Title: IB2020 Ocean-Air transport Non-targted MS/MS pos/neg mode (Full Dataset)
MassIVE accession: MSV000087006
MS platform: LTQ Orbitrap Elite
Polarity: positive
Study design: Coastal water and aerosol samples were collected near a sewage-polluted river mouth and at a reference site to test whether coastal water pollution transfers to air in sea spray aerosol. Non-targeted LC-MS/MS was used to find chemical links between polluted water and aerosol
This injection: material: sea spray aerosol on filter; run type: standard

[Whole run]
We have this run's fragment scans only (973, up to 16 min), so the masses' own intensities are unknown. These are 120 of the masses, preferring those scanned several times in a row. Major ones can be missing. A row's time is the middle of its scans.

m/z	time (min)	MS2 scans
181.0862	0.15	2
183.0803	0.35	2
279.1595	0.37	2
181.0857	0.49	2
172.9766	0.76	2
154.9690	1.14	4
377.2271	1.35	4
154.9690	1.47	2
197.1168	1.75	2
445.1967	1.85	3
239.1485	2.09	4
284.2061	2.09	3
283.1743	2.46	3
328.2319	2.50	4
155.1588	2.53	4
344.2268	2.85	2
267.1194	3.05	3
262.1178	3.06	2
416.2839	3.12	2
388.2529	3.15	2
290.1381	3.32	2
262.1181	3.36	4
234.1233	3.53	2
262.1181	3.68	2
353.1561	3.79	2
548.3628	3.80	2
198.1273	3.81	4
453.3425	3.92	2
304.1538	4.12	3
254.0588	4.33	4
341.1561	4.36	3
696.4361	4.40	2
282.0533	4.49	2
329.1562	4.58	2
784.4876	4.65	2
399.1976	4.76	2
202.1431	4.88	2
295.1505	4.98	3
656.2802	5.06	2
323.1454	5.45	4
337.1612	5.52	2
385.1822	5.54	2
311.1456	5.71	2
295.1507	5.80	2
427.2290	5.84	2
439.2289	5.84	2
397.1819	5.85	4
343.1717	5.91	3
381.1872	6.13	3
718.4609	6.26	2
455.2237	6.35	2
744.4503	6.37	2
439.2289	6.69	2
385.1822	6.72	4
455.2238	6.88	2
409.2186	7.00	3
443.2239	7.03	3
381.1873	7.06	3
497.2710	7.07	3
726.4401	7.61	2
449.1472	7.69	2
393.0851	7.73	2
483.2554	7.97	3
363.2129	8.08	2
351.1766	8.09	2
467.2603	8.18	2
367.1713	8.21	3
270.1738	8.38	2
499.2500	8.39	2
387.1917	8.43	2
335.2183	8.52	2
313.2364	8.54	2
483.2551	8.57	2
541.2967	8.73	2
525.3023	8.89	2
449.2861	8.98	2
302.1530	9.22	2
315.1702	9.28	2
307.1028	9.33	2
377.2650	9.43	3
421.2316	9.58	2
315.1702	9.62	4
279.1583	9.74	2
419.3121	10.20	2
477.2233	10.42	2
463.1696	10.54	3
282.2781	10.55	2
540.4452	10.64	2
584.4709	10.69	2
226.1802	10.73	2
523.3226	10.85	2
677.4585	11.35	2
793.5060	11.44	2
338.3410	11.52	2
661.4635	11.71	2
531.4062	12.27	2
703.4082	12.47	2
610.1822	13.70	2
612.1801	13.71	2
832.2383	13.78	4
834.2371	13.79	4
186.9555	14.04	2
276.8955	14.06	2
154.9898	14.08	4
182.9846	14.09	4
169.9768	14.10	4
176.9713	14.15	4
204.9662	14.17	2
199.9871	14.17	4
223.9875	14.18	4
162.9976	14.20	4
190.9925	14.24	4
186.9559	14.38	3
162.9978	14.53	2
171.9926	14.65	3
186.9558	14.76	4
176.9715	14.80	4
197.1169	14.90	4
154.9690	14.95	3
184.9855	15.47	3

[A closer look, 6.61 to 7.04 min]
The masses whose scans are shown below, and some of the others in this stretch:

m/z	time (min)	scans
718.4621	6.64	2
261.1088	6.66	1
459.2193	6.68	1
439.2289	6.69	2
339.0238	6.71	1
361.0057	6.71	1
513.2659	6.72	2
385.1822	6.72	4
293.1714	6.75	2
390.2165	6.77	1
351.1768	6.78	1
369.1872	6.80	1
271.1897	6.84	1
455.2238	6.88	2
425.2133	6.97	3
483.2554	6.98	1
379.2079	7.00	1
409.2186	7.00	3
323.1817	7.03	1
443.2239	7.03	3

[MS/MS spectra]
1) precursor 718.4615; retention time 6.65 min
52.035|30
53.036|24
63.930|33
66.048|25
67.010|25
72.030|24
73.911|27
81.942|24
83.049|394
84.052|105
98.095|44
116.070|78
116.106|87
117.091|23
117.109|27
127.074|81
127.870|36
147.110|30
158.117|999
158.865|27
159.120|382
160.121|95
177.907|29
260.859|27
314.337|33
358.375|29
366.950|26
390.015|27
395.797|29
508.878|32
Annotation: Best ion formula, uncertain: C39H64N3O9+.
Annotated peaks: 83.049 C5H7O+; 98.095 C6H12N+; 116.070 C5H10NO2+; 116.106 C6H14NO+; 127.074 C7H11O2+; 158.117 C8H16NO2+

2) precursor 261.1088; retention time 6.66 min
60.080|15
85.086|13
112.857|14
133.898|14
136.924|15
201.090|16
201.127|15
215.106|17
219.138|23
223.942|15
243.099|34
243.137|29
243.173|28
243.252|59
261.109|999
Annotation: Best ion formula, uncertain: C13H18NaO4+. A better scan would help confirm this.

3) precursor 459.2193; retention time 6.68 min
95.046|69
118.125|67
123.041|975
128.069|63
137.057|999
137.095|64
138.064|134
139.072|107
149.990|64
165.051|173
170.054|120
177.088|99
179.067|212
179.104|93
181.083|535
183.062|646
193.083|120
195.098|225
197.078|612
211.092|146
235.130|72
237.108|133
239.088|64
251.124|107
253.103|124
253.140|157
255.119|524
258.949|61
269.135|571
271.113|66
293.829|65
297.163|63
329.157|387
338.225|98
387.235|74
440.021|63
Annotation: Tentative formulas, best first: C20H36NaO10+, score 0.27. Fragments with one fitting formula: 137.095 C9H13O+.

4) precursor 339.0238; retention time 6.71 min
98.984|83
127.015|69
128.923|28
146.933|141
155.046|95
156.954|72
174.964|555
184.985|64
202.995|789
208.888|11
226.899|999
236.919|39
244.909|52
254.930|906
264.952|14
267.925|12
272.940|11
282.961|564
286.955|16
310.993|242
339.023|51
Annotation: Best ion formula, uncertain: C8H21O6P2S2+.
Chance of each structure for C8H20O6P2S2 [M+H]+: 0.36 CCOP(=O)(OCC)SSP(=O)(OCC)OCC; 0.64 not listed
Annotated peaks: 174.964 C2H8O3PS2+; 202.995 C4H12O3PS2+; 226.899 H5O6P2S2+; 254.930 C2H9O6P2S2+ (loss of C6H12); 282.961 C4H13O6P2S2+ (loss of C4H8); 310.993 C6H17O6P2S2+ (loss of C2H4); 339.023 precursor

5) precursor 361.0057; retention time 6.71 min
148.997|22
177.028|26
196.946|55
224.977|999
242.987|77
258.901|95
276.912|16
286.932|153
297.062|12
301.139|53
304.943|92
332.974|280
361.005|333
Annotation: Likely inorganic or metal-containing ion.

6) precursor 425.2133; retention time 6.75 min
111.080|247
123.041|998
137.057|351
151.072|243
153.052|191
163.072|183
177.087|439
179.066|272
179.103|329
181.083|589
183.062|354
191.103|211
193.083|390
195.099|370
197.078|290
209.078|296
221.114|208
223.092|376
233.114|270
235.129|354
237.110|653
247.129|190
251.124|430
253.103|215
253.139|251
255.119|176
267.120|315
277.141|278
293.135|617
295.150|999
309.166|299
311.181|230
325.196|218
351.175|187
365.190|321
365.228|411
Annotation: Fragments with one fitting formula: 111.080 C7H11O+.

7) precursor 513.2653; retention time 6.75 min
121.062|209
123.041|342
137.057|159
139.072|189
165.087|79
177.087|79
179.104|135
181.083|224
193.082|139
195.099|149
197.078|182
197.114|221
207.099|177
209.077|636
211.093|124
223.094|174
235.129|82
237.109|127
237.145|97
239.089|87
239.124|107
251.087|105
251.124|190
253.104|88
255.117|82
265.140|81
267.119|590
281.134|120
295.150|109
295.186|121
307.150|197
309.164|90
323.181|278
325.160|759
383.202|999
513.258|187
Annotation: Ion C24H42NaO10+, likely [M+Na]+ of C24H42O10; structure open.
Annotated peaks: 121.062 C6H10NaO+; 123.041 C5H8NaO2+; 137.057 C6H10NaO2+; 139.072 C6H12NaO2+; 165.087 C8H14NaO2+; 177.087 C9H14NaO2+; 179.104 C9H16NaO2+; 181.083 C8H14NaO3+; 193.082 C9H14NaO3+; 195.099 C9H16NaO3+; 197.078 C8H14NaO4+; 197.114 C9H18NaO3+; 207.099 C10H16NaO3+; 209.077 C9H14NaO4+; 211.093 C9H16NaO4+; 223.094 C10H16NaO4+; 235.129 C12H20NaO3+; 237.109 C11H18NaO4+; 237.145 C12H22NaO3+; 239.089 C10H16NaO5+; 239.124 C11H20NaO4+; 251.124 C12H20NaO4+; 253.104 C11H18NaO5+; 265.140 C13H22NaO4+; 267.119 C12H20NaO5+; 281.134 C13H22NaO5+; 295.150 C14H24NaO5+; 295.186 C15H28NaO4+; 307.150 C15H24NaO5+; 323.181 C16H28NaO5+; 325.160 C15H26NaO6+; 383.202 C18H32NaO7+

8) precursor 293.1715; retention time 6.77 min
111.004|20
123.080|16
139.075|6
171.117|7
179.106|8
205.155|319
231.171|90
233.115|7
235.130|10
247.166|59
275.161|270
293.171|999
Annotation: Ion C15H26NaO4+, likely [M+Na]+ of C15H26O4; structure open.
Annotated peaks: 111.004 C3H4NaO3+; 123.080 C8H11O+; 205.155 C12H22NaO+ (loss of C3H4O3); 231.171 C14H24NaO+ (loss of CH2O3); 247.166 C14H24NaO2+ (loss of CH2O2); 275.161 C15H24NaO3+ (loss of H2O); 293.171 precursor

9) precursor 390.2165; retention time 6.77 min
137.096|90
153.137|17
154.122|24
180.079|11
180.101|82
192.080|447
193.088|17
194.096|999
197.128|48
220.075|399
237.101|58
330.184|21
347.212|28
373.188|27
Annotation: Ion C24H28N3O2+, likely [M+H]+ of C24H27N3O2; structure open. Likely class: Benzazepines.
Annotated peaks: 137.096 C9H13O+; 180.101 C10H14NO2+; 192.080 C14H10N+; 194.096 C14H12N+; 197.128 C10H17N2O2+; 220.075 C15H10NO+; 237.101 C15H13N2O+

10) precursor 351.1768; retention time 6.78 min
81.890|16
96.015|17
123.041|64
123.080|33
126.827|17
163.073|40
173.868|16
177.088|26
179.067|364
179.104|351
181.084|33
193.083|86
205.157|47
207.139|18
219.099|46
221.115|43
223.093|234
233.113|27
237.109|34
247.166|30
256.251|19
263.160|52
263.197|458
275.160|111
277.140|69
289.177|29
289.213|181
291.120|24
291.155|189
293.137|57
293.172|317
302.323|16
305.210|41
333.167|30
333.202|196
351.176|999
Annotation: Ion C17H28NaO6+, likely [M+Na]+ of C17H28O6; structure open.
Annotated peaks: 123.041 C5H8NaO2+; 123.080 C8H11O+; 163.073 C8H12NaO2+; 177.088 C9H14NaO2+; 179.067 C8H12NaO3+; 179.104 C9H16NaO2+; 181.084 C10H13O3+; 193.083 C9H14NaO3+; 205.157 C14H21O+; 219.099 C11H16NaO3+; 221.115 C11H18NaO3+; 223.093 C10H16NaO4+; 233.113 C12H18NaO3+; 237.109 C11H18NaO4+; 247.166 C14H24NaO2+; 263.160 C14H24NaO3+ (loss of C3H4O3); 263.197 C15H28NaO2+ (loss of C2O4); 275.160 C15H24NaO3+ (loss of C2H4O3); 277.140 C14H22NaO4+ (loss of C3H6O2); 289.177 C16H26NaO3+ (loss of CH2O3); 291.120 C14H20NaO5+ (loss of C3H8O); 291.155 C15H24NaO4+ (loss of C2H4O2); 333.167 C17H26NaO5+ (loss of H2O); 351.176 precursor

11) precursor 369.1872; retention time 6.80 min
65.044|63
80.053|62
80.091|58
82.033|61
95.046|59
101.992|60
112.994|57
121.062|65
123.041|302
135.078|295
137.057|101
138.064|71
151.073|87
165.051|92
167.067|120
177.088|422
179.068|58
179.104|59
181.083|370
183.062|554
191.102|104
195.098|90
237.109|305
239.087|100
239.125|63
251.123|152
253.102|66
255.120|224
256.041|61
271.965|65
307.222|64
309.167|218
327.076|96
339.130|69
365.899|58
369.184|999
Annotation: Tentative formulas, best first: C17H30NaO7+, score 0.27.

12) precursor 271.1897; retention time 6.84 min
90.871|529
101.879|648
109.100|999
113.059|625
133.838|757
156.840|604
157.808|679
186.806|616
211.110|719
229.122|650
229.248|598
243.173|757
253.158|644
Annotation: Best ion formula, uncertain: C15H27O4+.

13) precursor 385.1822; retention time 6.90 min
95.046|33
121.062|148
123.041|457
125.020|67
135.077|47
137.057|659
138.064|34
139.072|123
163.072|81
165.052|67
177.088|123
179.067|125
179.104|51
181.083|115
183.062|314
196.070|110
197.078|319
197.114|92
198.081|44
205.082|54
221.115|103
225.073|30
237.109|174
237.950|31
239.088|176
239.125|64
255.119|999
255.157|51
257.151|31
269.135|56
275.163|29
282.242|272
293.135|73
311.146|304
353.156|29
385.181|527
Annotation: Best ion formula, uncertain: C17H30NaO8+.
Annotated peaks: 121.062 C6H10NaO+; 123.041 C5H8NaO2+; 125.020 C4H6NaO3+; 135.077 C7H12NaO+; 137.057 C6H10NaO2+; 139.072 C6H12NaO2+; 163.072 C8H12NaO2+; 165.052 C7H10NaO3+; 177.088 C9H14NaO2+; 179.067 C8H12NaO3+; 179.104 C9H16NaO2+; 181.083 C8H14NaO3+; 183.062 C7H12NaO4+; 197.078 C8H14NaO4+; 197.114 C9H18NaO3+; 205.082 C10H14NaO3+; 237.109 C11H18NaO4+; 239.088 C10H16NaO5+; 239.125 C11H20NaO4+; 255.119 C11H20NaO5+; 255.157 C12H24NaO4+; 269.135 C12H22NaO5+; 293.135 C14H22NaO5+ (loss of C3H8O3); 311.146 C14H24NaO6+ (loss of C3H6O2); 385.181 precursor

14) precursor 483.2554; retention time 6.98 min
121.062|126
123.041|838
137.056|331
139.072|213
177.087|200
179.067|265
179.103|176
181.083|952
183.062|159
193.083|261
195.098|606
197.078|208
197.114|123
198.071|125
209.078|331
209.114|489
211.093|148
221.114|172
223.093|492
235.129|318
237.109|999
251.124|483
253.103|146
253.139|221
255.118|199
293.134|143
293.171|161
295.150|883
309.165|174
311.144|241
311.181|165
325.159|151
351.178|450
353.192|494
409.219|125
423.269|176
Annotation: Tentative formulas, best first: C23H40NaO9+, score 0.29.

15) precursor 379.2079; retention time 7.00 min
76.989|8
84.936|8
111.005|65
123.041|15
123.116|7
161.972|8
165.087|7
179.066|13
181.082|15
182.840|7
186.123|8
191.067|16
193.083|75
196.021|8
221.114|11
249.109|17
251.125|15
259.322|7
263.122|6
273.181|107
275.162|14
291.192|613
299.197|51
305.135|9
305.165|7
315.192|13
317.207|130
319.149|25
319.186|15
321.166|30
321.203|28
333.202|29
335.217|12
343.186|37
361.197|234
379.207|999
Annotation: Ion C19H32NaO6+, likely [M+Na]+ of C19H32O6; structure open.
Chance of each structure for C19H32O6 [M+Na]+: 0.14 CC1CCCC2(C)OC2CCOC(=O)CC(O)C(C)C(=O)C(C)C1O; 0.09 CC1CCCC2OC2CCOC(=O)CC(O)C(C)(C)C(=O)C(C)C1O; 0.08 Octalactin A, CC(C)C(O)CC1OC1(C)C(=O)C(C)C1CCC(C)C(O)CC(=O)O1; 0.03 CCC1OC(=O)CC(O)C(C)C(O)C(C)CC(C)C(=O)C=CC1(C)O (in silico); 0.66 not listed
Annotated peaks: 111.005 C3H4NaO3+; 193.083 C9H14NaO3+; 273.181 C16H26NaO2+; 291.192 C16H28NaO3+ (loss of C3H4O3); 299.197 C18H28NaO2+ (loss of CH4O4); 317.207 C18H30NaO3+ (loss of CH2O3); 319.149 C16H24NaO5+ (loss of C3H8O); 321.166 C16H26NaO5+ (loss of C3H6O); 321.203 C17H30NaO4+ (loss of C2H2O2); 333.202 C18H30NaO4+ (loss of CH2O2); 361.197 C19H30NaO5+ (loss of H2O); 379.207 precursor

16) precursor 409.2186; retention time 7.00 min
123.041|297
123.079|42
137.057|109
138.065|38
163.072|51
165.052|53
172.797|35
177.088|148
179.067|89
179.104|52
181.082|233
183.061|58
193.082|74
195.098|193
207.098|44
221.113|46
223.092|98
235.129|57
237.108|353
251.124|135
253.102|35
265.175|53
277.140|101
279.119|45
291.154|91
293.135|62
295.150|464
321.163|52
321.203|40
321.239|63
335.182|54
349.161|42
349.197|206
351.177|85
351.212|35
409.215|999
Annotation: Tentative formulas, best first: C20H34NaO7+, score 0.21. Precursor loses C2H4O2 to 349.197.

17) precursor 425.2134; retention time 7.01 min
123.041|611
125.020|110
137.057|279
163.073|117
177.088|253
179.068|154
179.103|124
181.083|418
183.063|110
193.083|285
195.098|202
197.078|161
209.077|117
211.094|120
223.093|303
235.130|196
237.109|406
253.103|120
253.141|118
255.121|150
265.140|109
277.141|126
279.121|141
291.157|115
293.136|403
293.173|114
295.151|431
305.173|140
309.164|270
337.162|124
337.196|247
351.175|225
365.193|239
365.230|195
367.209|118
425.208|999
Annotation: Precursor loses C2H4O2 to 365.193.

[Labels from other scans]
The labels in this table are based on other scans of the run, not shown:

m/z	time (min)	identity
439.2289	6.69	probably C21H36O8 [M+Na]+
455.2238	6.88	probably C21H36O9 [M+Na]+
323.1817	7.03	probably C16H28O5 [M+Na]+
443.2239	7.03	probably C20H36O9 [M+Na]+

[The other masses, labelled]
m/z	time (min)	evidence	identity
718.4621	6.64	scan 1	tentatively C39H64N3O9+
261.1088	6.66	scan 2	tentatively C13H18NaO4+
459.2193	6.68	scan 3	unlabelled
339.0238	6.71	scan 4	tentatively C8H21O6P2S2+
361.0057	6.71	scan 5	probably an inorganic or metal-containing ion
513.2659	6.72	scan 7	probably C24H42O10 [M+Na]+
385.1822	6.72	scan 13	tentatively C17H30NaO8+
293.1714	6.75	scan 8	probably C15H26O4 [M+Na]+
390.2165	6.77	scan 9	probably C24H27N3O2 [M+H]+
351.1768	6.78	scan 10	probably C17H28O6 [M+Na]+
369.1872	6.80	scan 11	unlabelled
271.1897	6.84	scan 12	tentatively C15H27O4+
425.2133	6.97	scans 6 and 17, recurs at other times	unlabelled (perhaps background, or a peak's tail)
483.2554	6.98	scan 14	unlabelled
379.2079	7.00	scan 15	probably C19H32O6 [M+Na]+
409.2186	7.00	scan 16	unlabelled